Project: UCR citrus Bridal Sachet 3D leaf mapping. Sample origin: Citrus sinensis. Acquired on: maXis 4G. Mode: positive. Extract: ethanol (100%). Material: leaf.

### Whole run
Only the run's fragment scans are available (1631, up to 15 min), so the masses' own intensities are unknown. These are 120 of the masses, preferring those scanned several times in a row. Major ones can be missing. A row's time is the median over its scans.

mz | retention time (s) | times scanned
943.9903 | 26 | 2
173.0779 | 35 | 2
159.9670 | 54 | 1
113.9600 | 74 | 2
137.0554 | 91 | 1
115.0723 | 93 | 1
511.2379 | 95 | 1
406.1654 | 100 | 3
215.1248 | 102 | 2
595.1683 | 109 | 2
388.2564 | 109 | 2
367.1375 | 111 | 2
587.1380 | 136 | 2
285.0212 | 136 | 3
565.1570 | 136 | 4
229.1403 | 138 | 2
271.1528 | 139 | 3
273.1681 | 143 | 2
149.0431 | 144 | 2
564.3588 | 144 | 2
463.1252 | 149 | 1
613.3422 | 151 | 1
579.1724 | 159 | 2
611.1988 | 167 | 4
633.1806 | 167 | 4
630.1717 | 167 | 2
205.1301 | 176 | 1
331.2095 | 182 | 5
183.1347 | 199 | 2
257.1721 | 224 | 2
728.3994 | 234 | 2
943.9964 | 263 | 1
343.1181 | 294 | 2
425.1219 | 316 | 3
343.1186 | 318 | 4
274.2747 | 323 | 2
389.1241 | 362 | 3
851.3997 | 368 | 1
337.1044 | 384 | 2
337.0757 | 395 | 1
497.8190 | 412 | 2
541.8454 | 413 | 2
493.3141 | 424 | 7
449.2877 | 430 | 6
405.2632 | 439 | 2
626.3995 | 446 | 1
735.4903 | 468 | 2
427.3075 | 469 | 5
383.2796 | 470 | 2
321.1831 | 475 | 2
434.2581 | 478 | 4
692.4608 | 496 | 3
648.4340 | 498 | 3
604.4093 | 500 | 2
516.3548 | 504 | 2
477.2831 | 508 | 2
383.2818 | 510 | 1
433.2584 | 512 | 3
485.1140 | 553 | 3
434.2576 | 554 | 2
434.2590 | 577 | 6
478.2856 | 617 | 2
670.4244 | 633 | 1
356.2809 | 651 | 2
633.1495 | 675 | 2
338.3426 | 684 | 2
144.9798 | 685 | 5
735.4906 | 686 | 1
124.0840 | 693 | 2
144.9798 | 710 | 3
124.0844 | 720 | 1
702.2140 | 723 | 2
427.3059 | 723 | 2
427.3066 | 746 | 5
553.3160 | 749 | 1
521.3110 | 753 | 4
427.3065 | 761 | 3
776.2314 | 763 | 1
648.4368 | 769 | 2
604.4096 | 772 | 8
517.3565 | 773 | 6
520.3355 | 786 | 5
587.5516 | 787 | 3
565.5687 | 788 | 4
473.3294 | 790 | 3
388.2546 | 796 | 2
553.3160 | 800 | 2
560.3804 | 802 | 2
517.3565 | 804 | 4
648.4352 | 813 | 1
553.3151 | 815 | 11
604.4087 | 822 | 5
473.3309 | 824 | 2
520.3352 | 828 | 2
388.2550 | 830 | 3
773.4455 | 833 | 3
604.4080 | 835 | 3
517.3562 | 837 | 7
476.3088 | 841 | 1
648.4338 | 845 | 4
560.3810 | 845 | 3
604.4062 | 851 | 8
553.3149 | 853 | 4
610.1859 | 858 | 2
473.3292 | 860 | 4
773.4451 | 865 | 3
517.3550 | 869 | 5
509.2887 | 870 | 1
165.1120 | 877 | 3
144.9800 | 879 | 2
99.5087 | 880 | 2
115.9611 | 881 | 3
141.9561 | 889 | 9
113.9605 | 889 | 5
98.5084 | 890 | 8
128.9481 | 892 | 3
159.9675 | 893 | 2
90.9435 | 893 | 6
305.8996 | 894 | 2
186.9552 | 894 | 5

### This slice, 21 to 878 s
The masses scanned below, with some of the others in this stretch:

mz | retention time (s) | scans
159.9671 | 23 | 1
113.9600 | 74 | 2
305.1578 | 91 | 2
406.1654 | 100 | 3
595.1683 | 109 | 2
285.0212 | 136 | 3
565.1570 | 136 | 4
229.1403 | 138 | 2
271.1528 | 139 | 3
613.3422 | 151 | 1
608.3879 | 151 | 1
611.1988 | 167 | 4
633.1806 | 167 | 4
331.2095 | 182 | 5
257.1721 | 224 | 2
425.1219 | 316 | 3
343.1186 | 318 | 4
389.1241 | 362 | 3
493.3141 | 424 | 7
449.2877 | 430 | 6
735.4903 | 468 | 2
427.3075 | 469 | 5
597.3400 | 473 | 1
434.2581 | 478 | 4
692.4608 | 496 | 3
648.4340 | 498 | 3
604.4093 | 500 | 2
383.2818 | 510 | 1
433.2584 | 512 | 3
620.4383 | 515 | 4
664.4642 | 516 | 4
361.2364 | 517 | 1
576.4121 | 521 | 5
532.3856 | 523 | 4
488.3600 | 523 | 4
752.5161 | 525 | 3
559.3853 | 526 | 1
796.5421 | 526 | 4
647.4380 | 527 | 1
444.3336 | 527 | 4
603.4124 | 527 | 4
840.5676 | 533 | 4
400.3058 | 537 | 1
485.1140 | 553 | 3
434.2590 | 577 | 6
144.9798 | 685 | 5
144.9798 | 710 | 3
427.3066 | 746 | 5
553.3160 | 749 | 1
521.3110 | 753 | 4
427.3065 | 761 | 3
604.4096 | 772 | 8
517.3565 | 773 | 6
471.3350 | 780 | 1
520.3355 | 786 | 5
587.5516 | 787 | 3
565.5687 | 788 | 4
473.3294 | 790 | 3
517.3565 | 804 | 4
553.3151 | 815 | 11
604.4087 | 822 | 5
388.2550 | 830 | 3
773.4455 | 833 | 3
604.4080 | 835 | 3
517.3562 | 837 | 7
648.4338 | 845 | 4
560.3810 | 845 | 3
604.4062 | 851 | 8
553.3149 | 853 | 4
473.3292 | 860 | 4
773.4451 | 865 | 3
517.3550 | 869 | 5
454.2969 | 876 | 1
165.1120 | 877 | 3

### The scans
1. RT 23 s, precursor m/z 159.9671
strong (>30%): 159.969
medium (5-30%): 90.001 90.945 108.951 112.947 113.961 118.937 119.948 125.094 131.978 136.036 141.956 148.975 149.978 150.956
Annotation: Losses from the precursor: H2O to 141.956, CH2O2 to 113.961.

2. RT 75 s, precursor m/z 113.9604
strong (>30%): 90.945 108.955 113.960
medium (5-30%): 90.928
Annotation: Reads as inorganic or metal-containing ion. This scan alone may not settle the call.

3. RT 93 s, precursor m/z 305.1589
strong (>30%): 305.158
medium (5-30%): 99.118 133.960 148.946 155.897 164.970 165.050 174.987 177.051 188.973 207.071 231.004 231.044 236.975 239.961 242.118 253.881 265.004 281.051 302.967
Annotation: Tentative composition C12H26NaO7+. Another ion of the same compound would help confirm this. Much of the strong signal is not assigned to this ion.

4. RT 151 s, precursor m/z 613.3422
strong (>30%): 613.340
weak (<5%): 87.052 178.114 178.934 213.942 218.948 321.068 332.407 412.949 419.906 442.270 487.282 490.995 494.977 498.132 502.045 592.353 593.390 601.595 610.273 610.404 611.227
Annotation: Tentative composition C26H54NaO14+. Another ion of the same compound would help confirm this.

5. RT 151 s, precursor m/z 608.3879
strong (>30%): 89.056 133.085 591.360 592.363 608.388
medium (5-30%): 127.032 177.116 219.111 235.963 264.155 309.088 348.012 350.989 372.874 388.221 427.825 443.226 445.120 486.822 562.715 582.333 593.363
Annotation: Tentatively HO-PEG13-OH, OCCOCCOCCOCCOCCOCCOCCOCCOCCOCCOCCOCCOCCO (C26H54O14, [M+NH4]+).

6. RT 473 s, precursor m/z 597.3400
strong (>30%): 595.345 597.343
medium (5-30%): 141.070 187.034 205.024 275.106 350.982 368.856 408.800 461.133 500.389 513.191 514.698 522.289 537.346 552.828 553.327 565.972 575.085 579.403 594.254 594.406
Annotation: Ion formula C30H54KO9+; adduct and structure open. Another ion of the same compound would help confirm this. Much of the strong signal is not assigned to this ion.

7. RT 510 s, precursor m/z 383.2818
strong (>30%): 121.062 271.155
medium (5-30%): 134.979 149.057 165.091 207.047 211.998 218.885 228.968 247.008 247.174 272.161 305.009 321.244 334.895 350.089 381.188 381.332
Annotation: Tentative composition C22H39O5+. This scan alone may not settle the call. Much of the strong signal is not assigned to this ion.

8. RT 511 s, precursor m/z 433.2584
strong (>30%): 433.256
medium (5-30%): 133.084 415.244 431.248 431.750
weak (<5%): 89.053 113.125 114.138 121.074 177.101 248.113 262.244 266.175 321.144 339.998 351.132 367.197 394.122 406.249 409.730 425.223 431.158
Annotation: Tentative composition C23H38NaO6+. Another ion of the same compound would help confirm this.

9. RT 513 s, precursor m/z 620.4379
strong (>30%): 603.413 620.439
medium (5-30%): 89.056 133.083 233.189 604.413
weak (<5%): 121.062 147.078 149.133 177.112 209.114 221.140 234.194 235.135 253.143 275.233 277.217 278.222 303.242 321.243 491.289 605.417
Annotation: Tentatively Igepal CA, CC(C)(C)CC(C)(C)c1ccc(OCCOCCOCCOCCOCCOCCOCCOCCOCCO)cc1 (C32H58O10, [M+NH4]+). Likely class: Benzene and substituted derivatives.
Peak formulas, by exact mass: 209.114 C12H17O3+; 253.143 C14H21O4+; 277.217 C18H29O2+; 321.243 C20H33O3+; 603.413 C32H59O10+ (loss of NH3)
Possible structures for C32H58O10 [M+NH4]+ (probability): Igepal CA, CC(C)(C)CC(C)(C)c1ccc(OCCOCCOCCOCCOCCOCCOCCOCCOCCO)cc1 (0.58); CCCCCCCCc1ccc(OCCOCCOCCOCCOCCOCCOCCOCCOCCO)cc1 (0.13); not listed (0.29)

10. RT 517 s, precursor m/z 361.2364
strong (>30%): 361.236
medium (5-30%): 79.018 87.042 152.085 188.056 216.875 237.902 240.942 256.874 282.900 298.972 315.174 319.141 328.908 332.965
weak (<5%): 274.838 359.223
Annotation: Tentative composition C20H34NaO4+. This scan alone may not settle the call.

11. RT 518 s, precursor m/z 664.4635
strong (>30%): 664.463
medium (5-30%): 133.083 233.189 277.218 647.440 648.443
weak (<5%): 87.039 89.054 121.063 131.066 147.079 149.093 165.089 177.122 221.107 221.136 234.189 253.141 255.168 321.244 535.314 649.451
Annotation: Tentatively Oxtoxynol-10, CC(C)(C)CC(C)(C)c1ccc(OCCOCCOCCOCCOCCOCCOCCOCCOCCOCCO)cc1 (C34H62O11, [M+NH4]+). Likely class: Benzene and substituted derivatives.
Peak formulas, by exact mass: 147.079 C10H11O+; 165.089 C10H13O2+; 221.136 C10H21O5+; 253.141 C14H21O4+; 535.314 C26H47O11+ (loss of C8H19N); 647.440 C34H63O11+ (loss of NH3); 664.463 precursor
Possible structures for C34H62O11 [M+NH4]+ (probability): Oxtoxynol-10, CC(C)(C)CC(C)(C)c1ccc(OCCOCCOCCOCCOCCOCCOCCOCCOCCOCCO)cc1 (0.58); CCCCCCCCc1ccc(OCCOCCOCCOCCOCCOCCOCCOCCOCCOCCO)cc1 (0.10); CCCCCC(C)(C)c1ccc(OCCOCCOCCOCCOCCOCCOCCOCCOCCOCCO)cc1 (0.04); not listed (0.28)

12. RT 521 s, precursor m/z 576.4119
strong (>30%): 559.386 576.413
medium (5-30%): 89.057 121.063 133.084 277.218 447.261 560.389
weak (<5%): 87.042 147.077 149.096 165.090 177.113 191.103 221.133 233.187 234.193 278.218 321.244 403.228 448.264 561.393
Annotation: [M+NH4]+ of C30H54O9, probably Anapoe-X-114, CC(C)(C)CC(C)(C)c1ccc(OCCOCCOCCOCCOCCOCCOCCOCCO)cc1. Likely class: Benzene and substituted derivatives.
Peak formulas, by exact mass: 149.096 C10H13O+; 165.090 C10H13O2+; 221.133 C17H17+; 277.218 C18H29O2+ from *CCOCCOc1ccc(C(C)(C)CC(C)(C)C)cc1; 403.228 C20H35O8+ (loss of C10H23NO); 447.261 C22H39O9+ from *c1ccc(OCCOCCOCCOCCOCCOCCOCCOCCO)cc1; 559.386 C30H55O9+ (loss of NH3); 576.413 precursor
Possible structures for C30H54O9 [M+NH4]+ (probability): Anapoe-X-114, CC(C)(C)CC(C)(C)c1ccc(OCCOCCOCCOCCOCCOCCOCCOCCO)cc1 (0.74); CCCCCCCCc1ccc(OCCOCCOCCOCCOCCOCCOCCOCCO)cc1 (0.04); not listed (0.22)

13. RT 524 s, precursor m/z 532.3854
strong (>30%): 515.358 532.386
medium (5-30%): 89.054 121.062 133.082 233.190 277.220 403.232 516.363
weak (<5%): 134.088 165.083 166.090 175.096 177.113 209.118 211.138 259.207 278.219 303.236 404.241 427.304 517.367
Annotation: [M+NH4]+ of C28H50O8, probably CC(C)(C)CC(C)(C)c1ccc(OCCOCCOCCOCCOCCOCCOCCO)cc1.
Peak formulas, by exact mass: 209.118 C12H17O3+; 403.232 C20H35O8+ from *c1ccc(OCCOCCOCCOCCOCCOCCOCCO)cc1; 515.358 C28H51O8+ (loss of NH3); 532.386 precursor
Possible structures for C28H50O8 [M+NH4]+ (probability): CC(C)(C)CC(C)(C)c1ccc(OCCOCCOCCOCCOCCOCCOCCO)cc1 (0.74); CCCCCC(C)(C)c1ccc(OCCOCCOCCOCCOCCOCCOCCO)cc1 (0.04); not listed (0.22)

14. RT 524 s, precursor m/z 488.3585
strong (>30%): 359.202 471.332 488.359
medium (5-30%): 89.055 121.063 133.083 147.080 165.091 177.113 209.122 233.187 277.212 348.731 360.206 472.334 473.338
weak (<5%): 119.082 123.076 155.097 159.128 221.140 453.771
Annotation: [M+NH4]+ of C26H46O7, probably CC(C)(C)CC(C)(C)c1ccc(OCCOCCOCCOCCOCCOCCO)cc1. This scan alone may not settle the call.
Peak formulas, by exact mass: 147.080 C10H11O+; 165.091 C10H13O2+; 359.202 C18H31O7+ from *c1ccc(OCCOCCOCCOCCOCCOCCO)cc1; 471.332 C26H47O7+ (loss of NH3); 488.359 precursor
Possible structures for C26H46O7 [M+NH4]+ (probability): CC(C)(C)CC(C)(C)c1ccc(OCCOCCOCCOCCOCCOCCO)cc1 (0.73); not listed (0.27)

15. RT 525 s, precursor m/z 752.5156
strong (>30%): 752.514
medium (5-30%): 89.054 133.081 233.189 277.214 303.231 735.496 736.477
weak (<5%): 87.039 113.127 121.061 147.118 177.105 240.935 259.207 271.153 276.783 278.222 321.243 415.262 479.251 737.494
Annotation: Tentative composition C38H74NO13+. This scan alone may not settle the call.
Peak formulas, by exact mass: 259.207 C18H27O+; 271.153 C14H23O5+; 277.214 C18H29O2+; 303.231 C20H31O2+; 321.243 C20H33O3+; 479.251 C22H39O11+; 736.477 C37H70NO13+ (loss of CH4); 752.514 precursor

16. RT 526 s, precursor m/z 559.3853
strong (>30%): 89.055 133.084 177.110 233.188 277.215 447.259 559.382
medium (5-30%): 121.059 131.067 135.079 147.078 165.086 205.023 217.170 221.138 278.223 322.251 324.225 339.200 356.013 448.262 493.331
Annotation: Ion formula C30H55O9+; adduct and structure open. Another ion of the same compound would help confirm this.
Peak formulas, by exact mass: 135.079 C9H11O+; 221.138 C10H21O5+; 277.215 C18H29O2+; 339.200 C15H31O8+; 447.259 C22H39O9+ (loss of C8H16); 493.331 C25H49O9+ (loss of C5H6); 559.382 precursor

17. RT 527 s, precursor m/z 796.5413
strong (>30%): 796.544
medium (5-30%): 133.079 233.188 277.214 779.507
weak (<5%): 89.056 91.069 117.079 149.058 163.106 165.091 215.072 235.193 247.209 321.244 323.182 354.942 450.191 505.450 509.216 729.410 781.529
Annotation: Tentative composition C40H78NO14+. This scan alone may not settle the call.
Peak formulas, by exact mass: 149.058 C9H9O2+; 165.091 C10H13O2+; 277.214 C18H29O2+; 323.182 C18H27O5+; 779.507 C40H75O14+ (loss of NH3); 796.544 precursor
Possible structures for C40H74O14 [M+NH4]+ (probability): CCCCCCCCc1ccc(OCCOCCOCCOCCOCCOCCOCCOCCOCCOCCOCCOCCOCCO)cc1 (0.10); Triton X-100.13, CC(C)(C)CC(C)(C)c1ccc(OCCOCCOCCOCCOCCOCCOCCOCCOCCOCCOCCOCCOCCO)cc1 (0.09); not listed (0.81)

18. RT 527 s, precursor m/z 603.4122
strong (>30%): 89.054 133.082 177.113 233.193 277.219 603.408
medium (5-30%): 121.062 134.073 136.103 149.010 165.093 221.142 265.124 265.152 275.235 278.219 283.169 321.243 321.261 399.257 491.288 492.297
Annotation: Tentative composition C32H59O10+. This scan alone may not settle the call.

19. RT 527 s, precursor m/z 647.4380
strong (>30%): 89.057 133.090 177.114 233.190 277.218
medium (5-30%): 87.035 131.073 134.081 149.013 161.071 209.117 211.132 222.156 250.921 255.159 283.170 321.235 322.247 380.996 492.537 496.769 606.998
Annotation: Tentative composition C34H63O11+. This scan alone may not settle the call. Much of the strong signal is not assigned to this ion.

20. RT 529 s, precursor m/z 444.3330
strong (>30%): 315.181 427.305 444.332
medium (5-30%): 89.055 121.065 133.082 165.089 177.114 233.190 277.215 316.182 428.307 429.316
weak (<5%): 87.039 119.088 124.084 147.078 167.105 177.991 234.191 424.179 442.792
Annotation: [M+NH4]+ of C24H42O6, probably CC(C)(C)CC(C)(C)c1ccc(OCCOCCOCCOCCOCCO)cc1. This scan alone may not settle the call.
Peak formulas, by exact mass: 165.089 C10H13O2+; 315.181 C16H27O6+ from *c1ccc(OCCOCCOCCOCCOCCO)cc1; 427.305 C24H43O6+ (loss of NH3); 444.332 precursor
Possible structures for C24H42O6 [M+NH4]+ (probability): CC(C)(C)CC(C)(C)c1ccc(OCCOCCOCCOCCOCCO)cc1 (0.72); not listed (0.28)

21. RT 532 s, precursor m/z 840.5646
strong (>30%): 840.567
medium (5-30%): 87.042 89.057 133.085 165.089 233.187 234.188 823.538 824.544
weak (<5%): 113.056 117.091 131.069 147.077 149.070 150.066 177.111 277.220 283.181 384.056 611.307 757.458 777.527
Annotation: Losses from the precursor: NH3 to 823.538. By mass alone: 87.042 C4H7O2+.

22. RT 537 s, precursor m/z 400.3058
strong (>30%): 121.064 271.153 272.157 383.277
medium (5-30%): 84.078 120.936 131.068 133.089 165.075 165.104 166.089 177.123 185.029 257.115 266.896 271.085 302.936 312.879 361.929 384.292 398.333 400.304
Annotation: Ion formula C22H42NO5+; adduct and structure open. This scan alone may not settle the call.
Peak formulas, by exact mass: 165.075 C6H13O5+; 271.153 C14H23O5+ (loss of C8H19N); 383.277 C22H39O5+ (loss of NH3); 400.304 precursor

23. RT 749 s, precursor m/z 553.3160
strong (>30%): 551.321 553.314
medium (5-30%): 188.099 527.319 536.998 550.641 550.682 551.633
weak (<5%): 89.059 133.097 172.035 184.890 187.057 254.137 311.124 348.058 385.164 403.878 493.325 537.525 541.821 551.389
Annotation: Tentative composition C28H50KO8+. Another ion of the same compound would help confirm this.

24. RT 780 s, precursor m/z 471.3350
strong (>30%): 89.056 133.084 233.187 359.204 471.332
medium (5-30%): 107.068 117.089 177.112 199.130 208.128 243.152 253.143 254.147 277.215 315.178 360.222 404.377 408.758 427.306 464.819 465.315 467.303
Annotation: Tentative composition C26H47O7+. This scan alone may not settle the call. Much of the strong signal is not assigned to this ion.

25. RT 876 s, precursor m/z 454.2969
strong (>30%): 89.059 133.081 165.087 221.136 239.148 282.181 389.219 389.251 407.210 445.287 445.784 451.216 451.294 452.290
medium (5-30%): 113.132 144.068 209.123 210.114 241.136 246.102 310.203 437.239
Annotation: By mass alone: 113.132 C8H17+, 89.059 C4H9O2+.

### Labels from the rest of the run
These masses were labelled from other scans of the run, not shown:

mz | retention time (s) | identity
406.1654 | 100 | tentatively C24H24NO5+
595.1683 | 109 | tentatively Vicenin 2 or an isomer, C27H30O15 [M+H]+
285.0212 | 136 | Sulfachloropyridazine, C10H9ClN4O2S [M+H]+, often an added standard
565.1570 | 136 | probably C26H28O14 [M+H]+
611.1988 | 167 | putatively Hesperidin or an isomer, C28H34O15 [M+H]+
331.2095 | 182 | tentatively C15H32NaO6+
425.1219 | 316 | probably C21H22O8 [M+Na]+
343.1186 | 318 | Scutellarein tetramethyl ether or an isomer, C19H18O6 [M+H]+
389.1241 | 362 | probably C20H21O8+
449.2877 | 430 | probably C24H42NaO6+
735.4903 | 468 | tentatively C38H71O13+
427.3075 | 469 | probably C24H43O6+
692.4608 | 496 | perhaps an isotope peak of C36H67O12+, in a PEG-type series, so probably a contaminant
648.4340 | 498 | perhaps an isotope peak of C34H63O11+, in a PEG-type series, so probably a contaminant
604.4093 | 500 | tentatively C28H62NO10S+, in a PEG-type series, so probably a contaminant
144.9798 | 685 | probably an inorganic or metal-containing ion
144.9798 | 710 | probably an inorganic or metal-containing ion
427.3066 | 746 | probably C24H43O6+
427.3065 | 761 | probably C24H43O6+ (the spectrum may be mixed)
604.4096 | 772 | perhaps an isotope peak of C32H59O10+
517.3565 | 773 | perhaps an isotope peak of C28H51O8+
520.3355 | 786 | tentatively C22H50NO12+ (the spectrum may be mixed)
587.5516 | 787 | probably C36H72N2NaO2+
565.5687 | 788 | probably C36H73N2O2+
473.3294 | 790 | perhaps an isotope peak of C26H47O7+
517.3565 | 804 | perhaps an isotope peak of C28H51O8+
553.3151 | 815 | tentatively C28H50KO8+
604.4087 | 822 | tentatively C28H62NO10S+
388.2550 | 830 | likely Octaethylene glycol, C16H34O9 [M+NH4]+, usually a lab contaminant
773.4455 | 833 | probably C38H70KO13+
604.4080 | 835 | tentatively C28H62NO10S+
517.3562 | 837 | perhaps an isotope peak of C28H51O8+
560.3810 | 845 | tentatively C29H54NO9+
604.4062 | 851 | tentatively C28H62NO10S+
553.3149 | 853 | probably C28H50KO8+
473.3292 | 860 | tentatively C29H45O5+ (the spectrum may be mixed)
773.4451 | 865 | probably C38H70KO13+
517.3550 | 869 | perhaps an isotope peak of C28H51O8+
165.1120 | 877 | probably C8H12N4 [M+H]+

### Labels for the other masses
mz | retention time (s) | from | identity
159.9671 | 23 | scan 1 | unknown
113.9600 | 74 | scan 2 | probably an inorganic or metal-containing ion
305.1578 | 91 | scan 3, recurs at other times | tentatively C12H26NaO7+ (the spectrum may be mixed) (perhaps background, or a peak's tail)
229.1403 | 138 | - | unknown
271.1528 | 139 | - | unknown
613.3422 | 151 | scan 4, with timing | probably [M+Na]+ of the molecule that gives 608.3879 (tentatively HO-PEG13-OH), usually a lab contaminant
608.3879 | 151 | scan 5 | tentatively HO-PEG13-OH, C26H54O14 [M+NH4]+, usually a lab contaminant
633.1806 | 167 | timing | probably [M+Na]+ of the molecule that gives 611.1988 (putatively Hesperidin or an isomer)
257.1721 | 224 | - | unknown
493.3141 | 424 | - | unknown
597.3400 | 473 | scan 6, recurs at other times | probably C30H54KO9+ (the spectrum may be mixed) (perhaps background, or a peak's tail)
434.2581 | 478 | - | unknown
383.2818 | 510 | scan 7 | tentatively C22H39O5+ (the spectrum may be mixed)
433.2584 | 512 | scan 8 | tentatively C23H38NaO6+
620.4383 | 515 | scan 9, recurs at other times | tentatively Igepal CA, C32H58O10 [M+NH4]+, usually a lab contaminant (perhaps background, or a peak's tail)
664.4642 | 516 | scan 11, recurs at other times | tentatively Oxtoxynol-10, C34H62O11 [M+NH4]+, usually a lab contaminant (perhaps background, or a peak's tail)
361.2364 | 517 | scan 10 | tentatively C20H34NaO4+
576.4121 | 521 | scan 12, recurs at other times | likely Anapoe-X-114, C30H54O9 [M+NH4]+, usually a lab contaminant (perhaps background, or a peak's tail)
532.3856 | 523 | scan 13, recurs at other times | likely CC(C)(C)CC(C)(C)c1ccc(OCCOCCOCCOCCOCCOCCOCCO)cc1, C28H50O8 [M+NH4]+, usually a lab contaminant (perhaps background, or a peak's tail)
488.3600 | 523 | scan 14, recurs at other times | likely CC(C)(C)CC(C)(C)c1ccc(OCCOCCOCCOCCOCCOCCO)cc1, C26H46O7 [M+NH4]+, usually a lab contaminant (perhaps background, or a peak's tail)
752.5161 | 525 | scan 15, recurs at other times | tentatively C38H74NO13+ (perhaps background, or a peak's tail)
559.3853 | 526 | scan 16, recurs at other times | probably C30H55O9+ (perhaps background, or a peak's tail)
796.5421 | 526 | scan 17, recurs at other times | tentatively C40H78NO14+ (perhaps background, or a peak's tail)
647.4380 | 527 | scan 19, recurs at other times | tentatively C34H63O11+ (the spectrum may be mixed) (perhaps background, or a peak's tail)
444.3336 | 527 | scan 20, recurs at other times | likely CC(C)(C)CC(C)(C)c1ccc(OCCOCCOCCOCCOCCO)cc1, C24H42O6 [M+NH4]+, usually a lab contaminant (perhaps background, or a peak's tail)
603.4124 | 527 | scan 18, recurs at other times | tentatively C32H59O10+ (perhaps background, or a peak's tail)
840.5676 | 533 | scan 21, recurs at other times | unknown (perhaps background, or a peak's tail)
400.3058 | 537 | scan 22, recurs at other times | probably C22H42NO5+ (perhaps background, or a peak's tail)
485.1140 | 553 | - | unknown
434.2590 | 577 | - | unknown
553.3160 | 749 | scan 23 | tentatively C28H50KO8+
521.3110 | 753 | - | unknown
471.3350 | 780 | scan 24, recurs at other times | tentatively C26H47O7+ (the spectrum may be mixed) (perhaps background, or a peak's tail)
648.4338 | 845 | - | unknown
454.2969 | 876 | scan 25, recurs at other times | unknown (perhaps background, or a peak's tail)

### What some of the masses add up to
- At 151 s, 2 masses probably come from one molecule, tentatively HO-PEG13-OH (C26H54O14), usually a lab contaminant: 608.3879 [M+NH4]+ and 613.3422 [M+Na]+.
- At 167 s, 2 masses probably come from one molecule, putatively Hesperidin or an isomer (C28H34O15): 611.1988 [M+H]+ and 633.1806 [M+Na]+.